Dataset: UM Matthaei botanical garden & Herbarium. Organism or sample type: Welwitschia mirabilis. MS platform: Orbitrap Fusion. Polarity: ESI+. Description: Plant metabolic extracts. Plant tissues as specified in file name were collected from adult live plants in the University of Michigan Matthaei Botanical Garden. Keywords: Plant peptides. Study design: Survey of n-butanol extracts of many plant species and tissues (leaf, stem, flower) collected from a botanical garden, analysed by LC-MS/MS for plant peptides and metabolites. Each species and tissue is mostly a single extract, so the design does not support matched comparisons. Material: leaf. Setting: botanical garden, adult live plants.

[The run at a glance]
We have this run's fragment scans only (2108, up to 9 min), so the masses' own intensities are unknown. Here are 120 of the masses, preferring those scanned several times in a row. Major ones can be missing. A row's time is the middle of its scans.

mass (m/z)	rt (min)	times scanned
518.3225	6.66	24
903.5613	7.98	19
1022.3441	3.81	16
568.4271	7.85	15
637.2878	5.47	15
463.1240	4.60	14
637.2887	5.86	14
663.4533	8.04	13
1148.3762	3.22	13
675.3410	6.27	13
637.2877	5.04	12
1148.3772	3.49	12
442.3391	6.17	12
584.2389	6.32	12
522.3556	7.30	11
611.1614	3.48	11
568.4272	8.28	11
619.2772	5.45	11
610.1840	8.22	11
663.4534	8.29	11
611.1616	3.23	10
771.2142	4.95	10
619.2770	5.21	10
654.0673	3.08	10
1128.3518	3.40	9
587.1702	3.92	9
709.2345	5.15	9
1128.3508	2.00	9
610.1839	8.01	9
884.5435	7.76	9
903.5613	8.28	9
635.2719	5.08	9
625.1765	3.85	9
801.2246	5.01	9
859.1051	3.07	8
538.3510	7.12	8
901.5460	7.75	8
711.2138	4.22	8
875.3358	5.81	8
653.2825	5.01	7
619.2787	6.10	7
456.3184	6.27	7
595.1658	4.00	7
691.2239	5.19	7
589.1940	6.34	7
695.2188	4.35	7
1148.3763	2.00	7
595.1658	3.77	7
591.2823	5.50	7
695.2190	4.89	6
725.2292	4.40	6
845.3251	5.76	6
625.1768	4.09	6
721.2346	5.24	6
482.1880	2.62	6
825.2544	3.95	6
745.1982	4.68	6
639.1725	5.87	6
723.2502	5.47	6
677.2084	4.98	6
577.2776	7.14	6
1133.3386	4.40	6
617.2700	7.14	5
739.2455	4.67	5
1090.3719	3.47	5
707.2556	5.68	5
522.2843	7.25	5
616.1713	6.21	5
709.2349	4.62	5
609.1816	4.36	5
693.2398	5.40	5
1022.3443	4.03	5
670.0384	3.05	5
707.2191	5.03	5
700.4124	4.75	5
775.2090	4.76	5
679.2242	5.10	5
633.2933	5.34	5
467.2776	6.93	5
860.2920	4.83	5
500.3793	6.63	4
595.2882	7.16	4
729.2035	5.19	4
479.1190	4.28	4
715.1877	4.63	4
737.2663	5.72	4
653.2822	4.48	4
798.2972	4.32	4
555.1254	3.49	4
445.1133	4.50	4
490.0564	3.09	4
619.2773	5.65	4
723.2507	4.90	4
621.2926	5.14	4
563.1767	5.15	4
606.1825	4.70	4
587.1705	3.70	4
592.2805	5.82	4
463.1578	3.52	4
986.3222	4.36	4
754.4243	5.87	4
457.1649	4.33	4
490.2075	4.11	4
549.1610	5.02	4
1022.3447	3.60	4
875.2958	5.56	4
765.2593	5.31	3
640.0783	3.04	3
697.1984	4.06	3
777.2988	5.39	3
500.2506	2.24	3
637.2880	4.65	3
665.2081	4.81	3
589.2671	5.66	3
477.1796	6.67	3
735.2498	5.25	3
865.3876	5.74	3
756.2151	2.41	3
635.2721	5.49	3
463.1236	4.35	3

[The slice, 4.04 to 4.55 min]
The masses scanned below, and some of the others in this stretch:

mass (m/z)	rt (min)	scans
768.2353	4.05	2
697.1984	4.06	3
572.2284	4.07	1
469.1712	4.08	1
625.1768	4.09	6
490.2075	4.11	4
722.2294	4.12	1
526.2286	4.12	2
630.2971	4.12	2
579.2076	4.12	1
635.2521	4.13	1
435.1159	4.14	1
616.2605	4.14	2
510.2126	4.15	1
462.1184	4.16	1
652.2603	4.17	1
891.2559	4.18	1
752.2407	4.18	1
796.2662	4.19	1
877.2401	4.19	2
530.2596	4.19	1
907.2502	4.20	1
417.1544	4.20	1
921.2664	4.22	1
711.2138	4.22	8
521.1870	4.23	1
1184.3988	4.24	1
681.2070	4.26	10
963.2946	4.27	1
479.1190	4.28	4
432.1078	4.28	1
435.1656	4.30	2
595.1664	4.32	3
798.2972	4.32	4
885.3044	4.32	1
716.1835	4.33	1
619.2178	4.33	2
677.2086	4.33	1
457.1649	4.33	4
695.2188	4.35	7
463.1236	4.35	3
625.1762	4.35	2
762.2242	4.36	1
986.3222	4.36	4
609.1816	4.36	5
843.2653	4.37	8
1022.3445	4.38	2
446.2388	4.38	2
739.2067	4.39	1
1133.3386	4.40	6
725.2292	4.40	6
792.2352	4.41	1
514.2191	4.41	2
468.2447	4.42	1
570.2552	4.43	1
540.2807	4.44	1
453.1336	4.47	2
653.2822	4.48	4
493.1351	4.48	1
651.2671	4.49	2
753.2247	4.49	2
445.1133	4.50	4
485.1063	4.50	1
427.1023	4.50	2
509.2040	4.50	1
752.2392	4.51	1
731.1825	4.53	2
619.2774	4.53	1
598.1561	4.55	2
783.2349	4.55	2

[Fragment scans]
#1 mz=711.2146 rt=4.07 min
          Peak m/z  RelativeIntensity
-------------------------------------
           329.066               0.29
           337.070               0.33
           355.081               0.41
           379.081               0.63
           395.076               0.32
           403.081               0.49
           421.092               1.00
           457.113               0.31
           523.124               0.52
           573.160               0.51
The ion is C32H39O18+. Confidence 0.92. Class: Flavonoids.
Candidates for C32H38O18 [M+H]+, with the chance of each:
CC1OC(OC2C(c3c(O)c(C4OCC(O)C(O)C4O)c(O)c4c(=O)cc(-c5ccc(O)cc5)oc34)OC(CO)C(O)C2O)C(O)C(O)C1O, p=0.07
CC1OC(OC2C(c3c(O)c(C4OCC(O)C(O)C4O)c4oc(-c5ccc(O)cc5)cc(=O)c4c3O)OC(CO)C(O)C2O)C(O)C(O)C1O, p=0.05
not listed, p=0.88
Assigned peaks:
329.066: C17H13O7+
337.070: C19H13O6+
355.081: C19H15O7+
379.081: C21H15O7+
395.076: C21H15O8+
457.113: C23H21O10+
573.160: C28H29O13+

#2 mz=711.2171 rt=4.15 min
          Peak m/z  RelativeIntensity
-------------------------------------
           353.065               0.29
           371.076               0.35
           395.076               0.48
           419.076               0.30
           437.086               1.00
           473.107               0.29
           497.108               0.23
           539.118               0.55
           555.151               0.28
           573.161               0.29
The ion is C32H39O18+. A better scan would help confirm this. Some main peaks are unassigned, so the spectrum may be mixed.

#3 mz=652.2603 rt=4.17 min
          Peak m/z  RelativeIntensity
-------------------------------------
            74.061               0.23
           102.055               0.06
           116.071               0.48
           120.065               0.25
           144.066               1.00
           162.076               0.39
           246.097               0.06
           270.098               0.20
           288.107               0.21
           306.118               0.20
Candidate ion formulas, none certain: C31H42NO14+, score 0.73. If C31H42NO14+: assigned product ions: 306.118 C12H20NO8+, 288.107 C12H18NO7+, 270.098 C12H16NO6+, 246.097 C10H16NO6+, 162.076 C6H12NO4+. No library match.

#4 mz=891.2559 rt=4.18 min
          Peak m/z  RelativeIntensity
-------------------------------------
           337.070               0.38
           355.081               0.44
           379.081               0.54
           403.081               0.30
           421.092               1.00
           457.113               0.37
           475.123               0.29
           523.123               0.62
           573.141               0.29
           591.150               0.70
Tentative composition C39H48NaO22+. Another ion of the same compound would help confirm this. Confidence 0.58.
Assigned peaks:
355.081: C19H15O7+
379.081: C21H15O7+
573.141: C22H30NaO16+
591.150: C29H28NaO12+

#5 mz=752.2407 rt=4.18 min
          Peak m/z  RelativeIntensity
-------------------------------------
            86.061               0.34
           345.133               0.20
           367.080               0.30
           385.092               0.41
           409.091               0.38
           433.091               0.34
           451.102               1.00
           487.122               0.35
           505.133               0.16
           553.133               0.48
The ion is C34H42NO18+. Another ion of the same compound would help confirm this. Confidence 0.93.
Assigned peaks:
86.061: C4H8NO+
345.133: C19H21O6+
367.080: C20H15O7+
385.092: C20H17O8+
409.091: C22H17O8+
451.102: C24H19O9+
487.122: C24H23O11+
505.133: C24H25O12+

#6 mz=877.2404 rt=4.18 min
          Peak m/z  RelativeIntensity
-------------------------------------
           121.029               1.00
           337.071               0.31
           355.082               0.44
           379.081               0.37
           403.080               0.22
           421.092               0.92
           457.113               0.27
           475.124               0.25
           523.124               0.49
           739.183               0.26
Ion C40H45O22+, likely [M+H]+ of C40H44O22; structure open. Confidence 0.93. Class: Flavonoids.
Assigned peaks:
121.029: C7H5O2+
337.071: C19H13O6+
355.082: C19H15O7+
379.081: C21H15O7+
403.080: C23H15O7+
421.092: C23H17O8+
457.113: C23H21O10+
475.124: C23H23O11+
523.124: C27H23O11+

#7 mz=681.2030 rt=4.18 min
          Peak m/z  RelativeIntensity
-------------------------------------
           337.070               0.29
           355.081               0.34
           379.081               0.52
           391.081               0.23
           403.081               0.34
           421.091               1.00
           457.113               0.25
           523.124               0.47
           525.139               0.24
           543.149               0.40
Ion C29H38NaO17+, likely [M+Na]+ of C29H38O17; structure open. A better scan would help confirm this. Confidence 0.79.
Assigned peaks:
355.081: C19H15O7+
379.081: C19H16NaO7+
457.113: C21H22NaO10+
523.124: C27H23O11+
525.139: C27H25O11+

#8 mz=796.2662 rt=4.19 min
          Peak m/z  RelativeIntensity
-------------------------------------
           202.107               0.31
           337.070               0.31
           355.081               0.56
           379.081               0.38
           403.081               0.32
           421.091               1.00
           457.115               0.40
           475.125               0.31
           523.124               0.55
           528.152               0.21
Tentative composition C36H46NO19+. Confidence 0.63.
Assigned peaks:
202.107: C9H16NO4+
337.070: C19H13O6+
355.081: C19H15O7+
379.081: C21H15O7+
403.081: C23H15O7+
421.091: C23H17O8+
457.115: C23H21O10+
475.125: C23H23O11+
528.152: C26H26NO11+

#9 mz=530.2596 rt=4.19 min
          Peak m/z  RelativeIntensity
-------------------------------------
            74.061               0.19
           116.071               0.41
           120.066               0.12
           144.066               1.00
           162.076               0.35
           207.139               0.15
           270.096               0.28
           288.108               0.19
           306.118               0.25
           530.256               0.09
Candidate ion formulas, none certain: C25H40NO11+, score 0.81. If C25H40NO11+: assigned product ions: 306.118 C12H20NO8+, 288.108 C12H18NO7+, 270.096 C12H16NO6+, 207.139 C13H19O2+, 162.076 C6H12NO4+. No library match.

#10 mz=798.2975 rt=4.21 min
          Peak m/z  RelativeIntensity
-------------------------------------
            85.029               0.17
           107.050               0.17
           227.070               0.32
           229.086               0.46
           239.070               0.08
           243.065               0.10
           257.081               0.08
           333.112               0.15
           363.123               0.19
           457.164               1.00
Ion C40H48NO16+, likely [M+NH4]+ of C40H44O16; structure open. Confidence 0.99. Class: 2-arylbenzofuran flavonoids.
Assigned peaks:
85.029: C4H5O2+
107.050: C7H7O+
227.070: C14H11O3+
229.086: C14H13O3+
239.070: C15H11O3+
243.065: C14H11O4+
257.081: C15H13O4+
333.112: C21H17O4+
363.123: C22H19O5+
457.164: C28H25O6+

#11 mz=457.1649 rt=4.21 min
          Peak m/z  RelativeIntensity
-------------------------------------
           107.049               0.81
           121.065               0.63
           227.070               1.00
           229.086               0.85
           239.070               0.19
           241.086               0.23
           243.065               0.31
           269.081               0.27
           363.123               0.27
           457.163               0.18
The ion is C28H25O6+. Confidence 1.00.
Assigned peaks:
107.049: C7H7O+
121.065: C8H9O+
227.070: C14H11O3+
229.086: C14H13O3+
239.070: C15H11O3+
241.086: C15H13O3+
243.065: C14H11O4+
269.081: C16H13O4+
363.123: C22H19O5+
457.163: C28H25O6+ (precursor)

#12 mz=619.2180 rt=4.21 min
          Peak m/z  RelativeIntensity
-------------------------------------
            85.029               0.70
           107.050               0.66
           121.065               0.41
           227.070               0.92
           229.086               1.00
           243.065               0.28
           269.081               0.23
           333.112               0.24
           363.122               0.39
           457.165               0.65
[M+H]+ of C34H34O11; a weak lead is OCC1OC(Oc2cc(CCc3ccc(O)cc3)c3c(c2)OC(c2ccc(O)cc2)C3c2cc(O)cc(O)c2)C(O)C(O)C1O or something close to it. Confidence 0.50.
Assigned peaks:
85.029: C4H5O2+
107.050: C7H7O+
121.065: C8H9O+
227.070: C14H11O3+
229.086: C14H13O3+
243.065: C14H11O4+
269.081: C16H13O4+
333.112: C21H17O4+
363.122: C22H19O5+
457.165: C28H25O6+

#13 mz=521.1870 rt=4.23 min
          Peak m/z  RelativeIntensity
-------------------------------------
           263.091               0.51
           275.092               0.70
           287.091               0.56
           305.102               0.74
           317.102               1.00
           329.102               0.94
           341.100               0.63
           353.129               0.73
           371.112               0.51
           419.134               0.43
The ion is C22H33O14+.

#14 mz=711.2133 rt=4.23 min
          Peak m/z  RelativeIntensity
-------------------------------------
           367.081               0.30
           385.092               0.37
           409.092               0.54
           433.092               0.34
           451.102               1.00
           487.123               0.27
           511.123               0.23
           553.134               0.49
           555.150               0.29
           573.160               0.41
Ion C32H39O18+, likely [M+H]+ of C32H38O18; structure open.

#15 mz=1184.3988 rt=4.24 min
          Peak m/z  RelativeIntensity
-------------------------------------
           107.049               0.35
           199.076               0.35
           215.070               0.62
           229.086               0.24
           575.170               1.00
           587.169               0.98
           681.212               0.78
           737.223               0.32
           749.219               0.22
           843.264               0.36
The ion is C60H66NO24+. Confidence 0.91. Class: 2-arylbenzofuran flavonoids.
Assigned peaks:
107.049: C7H7O+
199.076: C13H11O2+
215.070: C13H11O3+
229.086: C14H13O3+
737.223: C41H37O13+
843.264: C48H43O14+

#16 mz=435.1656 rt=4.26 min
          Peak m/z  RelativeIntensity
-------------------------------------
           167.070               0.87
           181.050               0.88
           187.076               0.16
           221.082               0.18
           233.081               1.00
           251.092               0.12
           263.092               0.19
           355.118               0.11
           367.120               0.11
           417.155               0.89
[M+H]+ of C22H26O9; a weak lead is Ciwujiatone, COc1cc(C(=O)C2COC(c3cc(OC)c(O)c(OC)c3)C2CO)cc(OC)c1O or something close to it. Confidence 0.52. Class: Furanoid lignans.
Candidates for C22H26O9 [M+H]+, with the chance of each:
Ciwujiatone, COc1cc(C(=O)C2COC(c3cc(OC)c(O)c(OC)c3)C2CO)cc(OC)c1O, p=0.37
COc1cc(C2OCC3C2COC3(O)c2cc(OC)c(O)c(OC)c2)cc(OC)c1O (in silico), p=0.03
not listed, p=0.60
Assigned peaks:
167.070: C9H11O3+
181.050: C9H9O4+
187.076: C12H11O2+
221.082: C12H13O4+
233.081: C13H13O4+
251.092: C13H15O5+
263.092: C14H15O5+
355.118: C20H19O6+
417.155: C22H25O8+

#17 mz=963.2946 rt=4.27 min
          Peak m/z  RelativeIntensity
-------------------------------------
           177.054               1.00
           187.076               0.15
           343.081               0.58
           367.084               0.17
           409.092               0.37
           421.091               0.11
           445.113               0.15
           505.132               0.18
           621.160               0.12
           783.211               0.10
Tentative composition C48H51O21+. A better scan would help confirm this. Confidence 0.80.
Assigned peaks:
177.054: C10H9O3+
187.076: C12H11O2+
343.081: C18H15O7+
367.084: C20H15O7+
409.092: C22H17O8+
421.091: C23H17O8+
445.113: C22H21O10+
505.132: C24H25O12+
621.160: C32H29O13+

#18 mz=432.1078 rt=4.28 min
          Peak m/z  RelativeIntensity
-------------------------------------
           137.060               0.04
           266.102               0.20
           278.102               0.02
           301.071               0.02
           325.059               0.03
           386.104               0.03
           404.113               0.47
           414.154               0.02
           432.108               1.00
Neutral losses: CO to 404.113. Candidate ion formulas, none certain: C24H18NO7+, score 0.77; C16H22N3O9S+, score 0.18. Top candidate: [M+H]+ of C24H17NO7. If C24H18NO7+: assigned product ions: 404.113 C23H18NO6+, 386.104 C23H16NO5+, 301.071 C16H13O6+, 137.060 C8H9O2+. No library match.

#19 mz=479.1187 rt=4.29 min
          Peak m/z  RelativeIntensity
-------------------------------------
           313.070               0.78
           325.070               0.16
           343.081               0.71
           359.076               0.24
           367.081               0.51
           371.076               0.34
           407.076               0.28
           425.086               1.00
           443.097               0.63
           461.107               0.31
The ion is C22H23O12+. Confidence 1.00. Class: Flavonoids.
Assigned peaks:
313.070: C17H13O6+
325.070: C18H13O6+
343.081: C18H15O7+
359.076: C18H15O8+
367.081: C20H15O7+
371.076: C19H15O8+
407.076: C22H15O8+
425.086: C22H17O9+
443.097: C22H19O10+
461.107: C22H21O11+

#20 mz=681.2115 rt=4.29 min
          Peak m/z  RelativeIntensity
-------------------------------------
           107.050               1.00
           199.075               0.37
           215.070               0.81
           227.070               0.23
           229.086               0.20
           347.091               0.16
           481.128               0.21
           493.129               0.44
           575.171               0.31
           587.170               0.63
The ion is C42H33O9+. Confidence 1.00.
Assigned peaks:
107.050: C7H7O+
199.075: C13H11O2+
215.070: C13H11O3+
227.070: C14H11O3+
229.086: C14H13O3+
347.091: C21H15O5+
481.128: C29H21O7+
493.129: C30H21O7+
575.171: C35H27O8+
587.170: C36H27O8+

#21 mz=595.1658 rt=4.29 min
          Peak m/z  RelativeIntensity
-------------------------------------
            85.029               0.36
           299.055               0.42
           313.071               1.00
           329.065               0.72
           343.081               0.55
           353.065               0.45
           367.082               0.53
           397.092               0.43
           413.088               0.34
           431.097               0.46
The ion is C27H31O15+. Confidence 1.00.
Assigned peaks:
85.029: C4H5O2+
299.055: C16H11O6+
313.071: C17H13O6+
329.065: C17H13O7+
343.081: C18H15O7+
353.065: C19H13O7+
367.082: C20H15O7+
397.092: C21H17O8+
413.088: C21H17O9+
431.097: C21H19O10+

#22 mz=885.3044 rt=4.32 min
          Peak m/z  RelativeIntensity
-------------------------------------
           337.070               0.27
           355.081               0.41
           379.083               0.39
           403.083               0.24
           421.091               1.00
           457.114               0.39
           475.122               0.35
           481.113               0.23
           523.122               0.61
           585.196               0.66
Tentative composition C40H53O22+. Confidence 0.83.
Assigned peaks:
337.070: C19H13O6+
355.081: C19H15O7+
379.083: C21H15O7+
403.083: C23H15O7+
421.091: C23H17O8+
457.114: C23H21O10+
475.122: C23H23O11+
481.113: C25H21O10+
585.196: C30H33O12+

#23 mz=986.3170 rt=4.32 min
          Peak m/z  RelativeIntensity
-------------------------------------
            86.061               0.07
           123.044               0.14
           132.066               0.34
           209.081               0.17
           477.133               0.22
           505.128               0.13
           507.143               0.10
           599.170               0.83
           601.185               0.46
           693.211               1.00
Low-mass fragments fit 132.066 C5H10NO3+, 123.044 C7H7O2+, 86.061 C4H8NO+. No confident formula. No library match.

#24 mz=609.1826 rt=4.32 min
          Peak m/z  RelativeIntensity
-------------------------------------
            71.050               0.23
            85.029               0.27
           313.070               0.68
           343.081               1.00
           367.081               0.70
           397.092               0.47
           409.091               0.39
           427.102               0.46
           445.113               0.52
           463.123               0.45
[M+H]+ of C28H32O15; a weak lead is COc1cc(-c2cc(=O)c3c(O)c(C4OC(CO)C(O)C(O)C4OC4OC(C)C(O)C(O)C4O)c(O)cc3o2)ccc1O or something close to it. Confidence 0.53. Class: Flavonoids.
Candidates for C28H32O15 [M+H]+, with the chance of each:
COc1cc(-c2cc(=O)c3c(O)c(C4OC(CO)C(O)C(O)C4OC4OC(C)C(O)C(O)C4O)c(O)cc3o2)ccc1O, p=0.08
COc1ccc(-c2cc(=O)c3c(O)c(C4OC(CO)C(O)C(O)C4OC4OC(C)C(O)C(O)C4O)c(O)cc3o2)cc1O (in silico), p=0.05
COc1cc2oc(-c3ccc(O)c(O)c3)cc(=O)c2c(O)c1C1OC(CO)C(O)C(O)C1OC1OC(C)C(O)C(O)C1O, p=0.03
not listed, p=0.84
Assigned peaks:
71.050: C4H7O+
85.029: C4H5O2+
313.070: C17H13O6+
343.081: C18H15O7+
367.081: C20H15O7+
397.092: C21H17O8+
427.102: C22H19O9+
445.113: C22H21O10+
463.123: C22H23O11+

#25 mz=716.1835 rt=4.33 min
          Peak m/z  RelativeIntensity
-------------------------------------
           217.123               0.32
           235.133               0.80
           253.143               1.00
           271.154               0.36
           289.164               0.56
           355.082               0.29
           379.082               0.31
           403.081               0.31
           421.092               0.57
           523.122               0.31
Tentative composition C33H34NO17+. Confidence 0.58.
Assigned peaks:
217.123: C14H17O2+
235.133: C14H19O3+
253.143: C14H21O4+
271.154: C14H23O5+
355.082: C19H15O7+
379.082: C21H15O7+
403.081: C23H15O7+
421.092: C23H17O8+
523.122: C27H23O11+

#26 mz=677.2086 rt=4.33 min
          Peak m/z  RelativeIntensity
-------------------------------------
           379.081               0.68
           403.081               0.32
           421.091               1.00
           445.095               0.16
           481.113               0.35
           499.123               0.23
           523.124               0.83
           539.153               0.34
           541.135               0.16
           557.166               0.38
Ion C32H37O16+, likely [M+H]+ of C32H36O16; structure open. Confidence 0.97. Class: Flavonoids.
Assigned peaks:
379.081: C21H15O7+
421.091: C23H17O8+
481.113: C25H21O10+
499.123: C25H23O11+
539.153: C28H27O11+
541.135: C27H25O12+
557.166: C28H29O12+

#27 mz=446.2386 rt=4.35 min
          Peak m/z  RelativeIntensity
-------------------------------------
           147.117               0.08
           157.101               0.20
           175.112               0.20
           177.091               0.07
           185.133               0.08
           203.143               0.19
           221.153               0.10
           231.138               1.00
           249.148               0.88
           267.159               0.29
Ion C21H36NO9+, likely [M+NH4]+ of C21H32O9; structure open. Confidence 0.99. Class: Prenol lipids.
Assigned peaks:
147.117: C11H15+
157.101: C12H13+
175.112: C12H15O+
177.091: C11H13O2+
185.133: C14H17+
203.143: C14H19O+
221.153: C14H21O2+
231.138: C15H19O2+
249.148: C15H21O3+
267.159: C15H23O4+

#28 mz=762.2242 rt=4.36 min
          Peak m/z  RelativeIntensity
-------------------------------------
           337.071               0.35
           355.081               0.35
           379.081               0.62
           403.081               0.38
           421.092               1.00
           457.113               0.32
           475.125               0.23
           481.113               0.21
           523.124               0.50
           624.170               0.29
Tentative composition C35H40NO18+. Confidence 0.82.
Assigned peaks:
337.071: C19H13O6+
355.081: C19H15O7+
379.081: C21H15O7+
403.081: C23H15O7+
421.092: C23H17O8+
457.113: C23H21O10+
475.125: C23H23O11+
481.113: C25H21O10+
523.124: C27H23O11+
624.170: C31H30NO13+

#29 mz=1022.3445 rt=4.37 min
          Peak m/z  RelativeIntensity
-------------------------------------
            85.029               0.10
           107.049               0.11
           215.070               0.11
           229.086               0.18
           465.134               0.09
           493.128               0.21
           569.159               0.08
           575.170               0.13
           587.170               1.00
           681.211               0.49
Ion C54H56NO19+, likely [M+NH4]+ of C54H52O19; structure open. Confidence 0.95.
Assigned peaks:
85.029: C4H5O2+
107.049: C7H7O+
215.070: C13H11O3+
229.086: C14H13O3+
465.134: C29H21O6+
493.128: C30H21O7+
569.159: C36H25O7+
575.170: C35H27O8+
587.170: C36H27O8+
681.211: C42H33O9+

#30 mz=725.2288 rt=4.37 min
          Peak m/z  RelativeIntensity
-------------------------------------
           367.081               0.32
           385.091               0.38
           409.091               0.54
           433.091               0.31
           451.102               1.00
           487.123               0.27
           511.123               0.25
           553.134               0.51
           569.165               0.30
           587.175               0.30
The ion is C33H41O18+. A better scan would help confirm this. Some main peaks are unassigned, so the spectrum may be mixed.

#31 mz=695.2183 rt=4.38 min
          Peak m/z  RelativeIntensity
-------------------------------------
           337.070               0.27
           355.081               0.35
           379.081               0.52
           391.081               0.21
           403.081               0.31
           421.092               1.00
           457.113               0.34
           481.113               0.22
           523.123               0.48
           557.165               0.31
Ion C32H39O17+, likely [M+H]+ of C32H38O17; structure open. Some main peaks are unassigned, so the spectrum may be mixed.

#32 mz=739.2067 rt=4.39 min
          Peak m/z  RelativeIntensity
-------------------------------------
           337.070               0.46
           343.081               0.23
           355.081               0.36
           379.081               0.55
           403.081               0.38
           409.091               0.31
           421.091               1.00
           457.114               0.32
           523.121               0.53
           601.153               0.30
Ion C33H39O19+, likely [M+H]+ of C33H38O19; structure open. Confidence 0.99. Class: Flavonoids.
Candidates for C33H38O19 [M+H]+, with the chance of each:
CC(O)(CC(=O)O)CC(=O)OCC1OC(c2c(O)c(C3OC(CO)C(O)C(O)C3O)c(O)c3c(=O)cc(-c4ccc(O)cc4)oc23)C(O)C(O)C1O, p=0.18
CC(O)(CC(=O)O)CC(=O)OCC1OC(c2c(O)c(C3OC(CO)C(O)C(O)C3O)c3oc(-c4ccc(O)cc4)cc(=O)c3c2O)C(O)C(O)C1O, p=0.12
not listed, p=0.70
Assigned peaks:
337.070: C19H13O6+
343.081: C18H15O7+
355.081: C19H15O7+
379.081: C21H15O7+
403.081: C23H15O7+
409.091: C22H17O8+
421.091: C23H17O8+
457.114: C23H21O10+
601.153: C29H29O14+

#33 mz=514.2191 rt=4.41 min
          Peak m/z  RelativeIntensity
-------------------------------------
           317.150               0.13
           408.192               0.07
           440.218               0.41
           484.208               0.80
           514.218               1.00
Neutral losses: CH2O to 484.208, C2H2O3 to 440.218. Candidate ion formulas, none certain: C26H32N3O8+, score 0.60; C22H38NNaO9P+, score 0.15; C27H36N3O3S2+, score 0.10. Top candidate: [M+H]+ of C26H31N3O8. If C26H32N3O8+: assigned ions: 484.208 C25H30N3O7+, 440.218 C24H30N3O5+, 408.192 C23H26N3O4+, 317.150 C17H21N2O4+. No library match.

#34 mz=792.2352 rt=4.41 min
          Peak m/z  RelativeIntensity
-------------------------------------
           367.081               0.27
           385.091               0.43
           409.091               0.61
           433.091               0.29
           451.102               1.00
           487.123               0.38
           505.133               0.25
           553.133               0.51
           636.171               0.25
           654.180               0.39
Tentative composition C36H42NO19+. Confidence 0.70.
Assigned peaks:
367.081: C20H15O7+
385.091: C20H17O8+
409.091: C22H17O8+
433.091: C24H17O8+
451.102: C24H19O9+
487.123: C24H23O11+
505.133: C24H25O12+
553.133: C28H25O12+
636.171: C29H32O16+•
654.180: C32H32NO14+

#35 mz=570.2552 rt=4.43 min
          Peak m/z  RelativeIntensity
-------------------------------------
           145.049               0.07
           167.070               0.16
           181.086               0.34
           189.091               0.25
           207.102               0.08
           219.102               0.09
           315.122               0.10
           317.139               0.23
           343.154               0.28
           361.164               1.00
[M+NH4]+ of C27H36O12; a weak lead is COc1cc(C2Oc3c(OC)cc(CCCO)cc3C2COC2OC(CO)C(O)C(O)C2O)cc(OC)c1O or something close to it. Confidence 0.52. Class: 2-arylbenzofuran flavonoids.
Assigned peaks:
145.049: C6H9O4+
167.070: C9H11O3+
181.086: C10H13O3+
189.091: C12H13O2+
207.102: C12H15O3+
219.102: C13H15O3+
315.122: C18H19O5+
317.139: C18H21O5+
343.154: C20H23O5+
361.164: C20H25O6+

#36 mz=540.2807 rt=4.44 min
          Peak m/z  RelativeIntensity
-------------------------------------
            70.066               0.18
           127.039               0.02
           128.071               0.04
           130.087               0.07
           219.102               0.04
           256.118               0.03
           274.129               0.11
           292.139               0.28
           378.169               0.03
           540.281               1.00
Candidate ion formulas, none certain: C27H42NO10+, score 0.70. If C27H42NO10+: assigned product ions: 292.139 C12H22NO7+, 274.129 C12H20NO6+, 256.118 C12H18NO5+, 219.102 C13H15O3+, 127.039 C6H7O3+. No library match.

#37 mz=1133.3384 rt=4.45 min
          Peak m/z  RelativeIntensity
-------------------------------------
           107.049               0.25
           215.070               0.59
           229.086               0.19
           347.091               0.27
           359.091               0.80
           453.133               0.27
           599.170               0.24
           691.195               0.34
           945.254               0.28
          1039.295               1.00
Ion C70H53O15+, likely [M+H]+ of C70H52O15; structure open. Confidence 0.85. Class: 2-arylbenzofuran flavonoids.
Assigned peaks:
107.049: C7H7O+
215.070: C13H11O3+
229.086: C14H13O3+
347.091: C21H15O5+
359.091: C22H15O5+
453.133: C28H21O6+
691.195: C43H31O9+
945.254: C58H41O13+
1039.295: C64H47O14+

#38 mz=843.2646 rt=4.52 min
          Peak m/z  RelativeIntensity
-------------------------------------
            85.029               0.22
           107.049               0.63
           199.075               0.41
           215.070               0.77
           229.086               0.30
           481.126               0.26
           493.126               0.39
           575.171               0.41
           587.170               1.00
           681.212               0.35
[M+H]+ of C48H42O14; a weak lead is OCC1OC(Oc2cc(O)c3c(c2)C2C(c4ccc(O)cc4)c4c(O)cc(O)cc4C4c5c(cc(O)cc5C2C3c2ccc(O)cc2)OC4c2ccc(O)cc2)C(O)C(O)C1O or something close to it. Confidence 0.52.
Assigned peaks:
85.029: C4H5O2+
107.049: C7H7O+
199.075: C13H11O2+
215.070: C13H11O3+
229.086: C14H13O3+
481.126: C29H21O7+
493.126: C30H21O7+
575.171: C35H27O8+
587.170: C36H27O8+
681.212: C42H33O9+

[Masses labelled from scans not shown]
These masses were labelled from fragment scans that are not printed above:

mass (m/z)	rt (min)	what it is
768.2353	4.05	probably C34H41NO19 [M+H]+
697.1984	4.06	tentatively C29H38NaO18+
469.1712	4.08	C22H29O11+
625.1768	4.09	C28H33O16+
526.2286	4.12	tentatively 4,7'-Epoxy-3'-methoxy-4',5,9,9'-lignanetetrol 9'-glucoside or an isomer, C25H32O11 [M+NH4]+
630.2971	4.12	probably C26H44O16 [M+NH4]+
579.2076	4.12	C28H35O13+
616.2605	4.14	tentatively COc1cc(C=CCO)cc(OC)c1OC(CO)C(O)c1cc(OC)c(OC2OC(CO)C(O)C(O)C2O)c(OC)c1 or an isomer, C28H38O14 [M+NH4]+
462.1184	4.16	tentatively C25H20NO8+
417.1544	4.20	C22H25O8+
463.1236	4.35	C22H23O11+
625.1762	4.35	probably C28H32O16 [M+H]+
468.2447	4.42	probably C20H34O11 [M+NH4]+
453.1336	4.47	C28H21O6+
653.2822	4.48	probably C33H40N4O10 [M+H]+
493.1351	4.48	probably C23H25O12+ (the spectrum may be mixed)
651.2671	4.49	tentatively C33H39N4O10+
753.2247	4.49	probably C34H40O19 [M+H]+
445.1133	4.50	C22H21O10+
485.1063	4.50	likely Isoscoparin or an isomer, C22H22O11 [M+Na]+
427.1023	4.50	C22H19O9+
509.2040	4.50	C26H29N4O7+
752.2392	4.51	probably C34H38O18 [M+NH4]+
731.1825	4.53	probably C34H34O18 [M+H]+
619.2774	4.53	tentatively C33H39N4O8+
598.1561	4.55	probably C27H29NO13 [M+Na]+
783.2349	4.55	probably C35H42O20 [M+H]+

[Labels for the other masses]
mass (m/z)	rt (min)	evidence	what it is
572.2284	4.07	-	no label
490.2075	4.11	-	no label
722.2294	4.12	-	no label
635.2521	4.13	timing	probably [M+Na]+ of the molecule that gives 630.2971 (C26H44O16)
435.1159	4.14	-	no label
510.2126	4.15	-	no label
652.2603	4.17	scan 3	no label
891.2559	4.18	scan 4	tentatively C39H48NaO22+
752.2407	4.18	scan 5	probably C34H42NO18+
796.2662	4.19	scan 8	tentatively C36H46NO19+
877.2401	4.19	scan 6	probably C40H44O22 [M+H]+
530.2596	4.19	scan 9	no label
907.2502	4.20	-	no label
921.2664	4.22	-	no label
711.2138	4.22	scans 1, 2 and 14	probably C32H38O18 [M+H]+
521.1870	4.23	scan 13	probably C22H33O14+
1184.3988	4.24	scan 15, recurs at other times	C60H66NO24+ (perhaps background, or a peak's tail)
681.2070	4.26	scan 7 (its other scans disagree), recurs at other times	probably C29H38O17 [M+Na]+ (perhaps background, or a peak's tail)
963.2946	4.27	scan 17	tentatively C48H51O21+
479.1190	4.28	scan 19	C22H23O12+
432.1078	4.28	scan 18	no label
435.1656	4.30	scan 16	tentatively Ciwujiatone or an isomer, C22H26O9 [M+H]+
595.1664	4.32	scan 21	C27H31O15+
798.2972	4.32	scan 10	probably C40H44O16 [M+NH4]+
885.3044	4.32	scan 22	tentatively C40H53O22+
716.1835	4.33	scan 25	tentatively C33H34NO17+
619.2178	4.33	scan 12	tentatively OCC1OC(Oc2cc(CCc3ccc(O)cc3)c3c(c2)OC(c2ccc(O)cc2)C3c2cc(O)cc(O)c2)C(O)C(O)C1O or an isomer, C34H34O11 [M+H]+
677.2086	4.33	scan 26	probably C32H36O16 [M+H]+
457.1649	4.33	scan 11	C28H25O6+
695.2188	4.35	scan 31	probably C32H38O17 [M+H]+ (the spectrum may be mixed)
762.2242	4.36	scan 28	tentatively C35H40NO18+
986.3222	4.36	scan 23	no label
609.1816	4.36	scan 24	tentatively COc1cc(-c2cc(=O)c3c(O)c(C4OC(CO)C(O)C(O)C4OC4OC(C)C(O)C(O)C4O)c(O)cc3o2)ccc1O or an isomer, C28H32O15 [M+H]+
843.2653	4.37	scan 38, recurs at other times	tentatively OCC1OC(Oc2cc(O)c3c(c2)C2C(c4ccc(O)cc4)c4c(O)cc(O)cc4C4c5c(cc(O)cc5C2C3c2ccc(O)cc2)OC4c2ccc(O)cc2)C(O)C(O)C1O or an isomer, C48H42O14 [M+H]+ (perhaps background, or a peak's tail)
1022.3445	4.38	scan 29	probably C54H52O19 [M+NH4]+
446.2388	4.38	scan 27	probably C21H32O9 [M+NH4]+
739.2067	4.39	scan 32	probably C33H38O19 [M+H]+
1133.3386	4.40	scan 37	probably C70H52O15 [M+H]+
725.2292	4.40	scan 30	probably C33H41O18+ (the spectrum may be mixed)
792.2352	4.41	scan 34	tentatively C36H42NO19+
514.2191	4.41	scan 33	no label
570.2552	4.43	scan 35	tentatively COc1cc(C2Oc3c(OC)cc(CCCO)cc3C2COC2OC(CO)C(O)C(O)C2O)cc(OC)c1O or an isomer, C27H36O12 [M+NH4]+
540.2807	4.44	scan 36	no label

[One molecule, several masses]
- At 4.12 min, 2 masses probably come from one molecule, C26H44O16: 630.2971 [M+NH4]+ and 635.2521 [M+Na]+.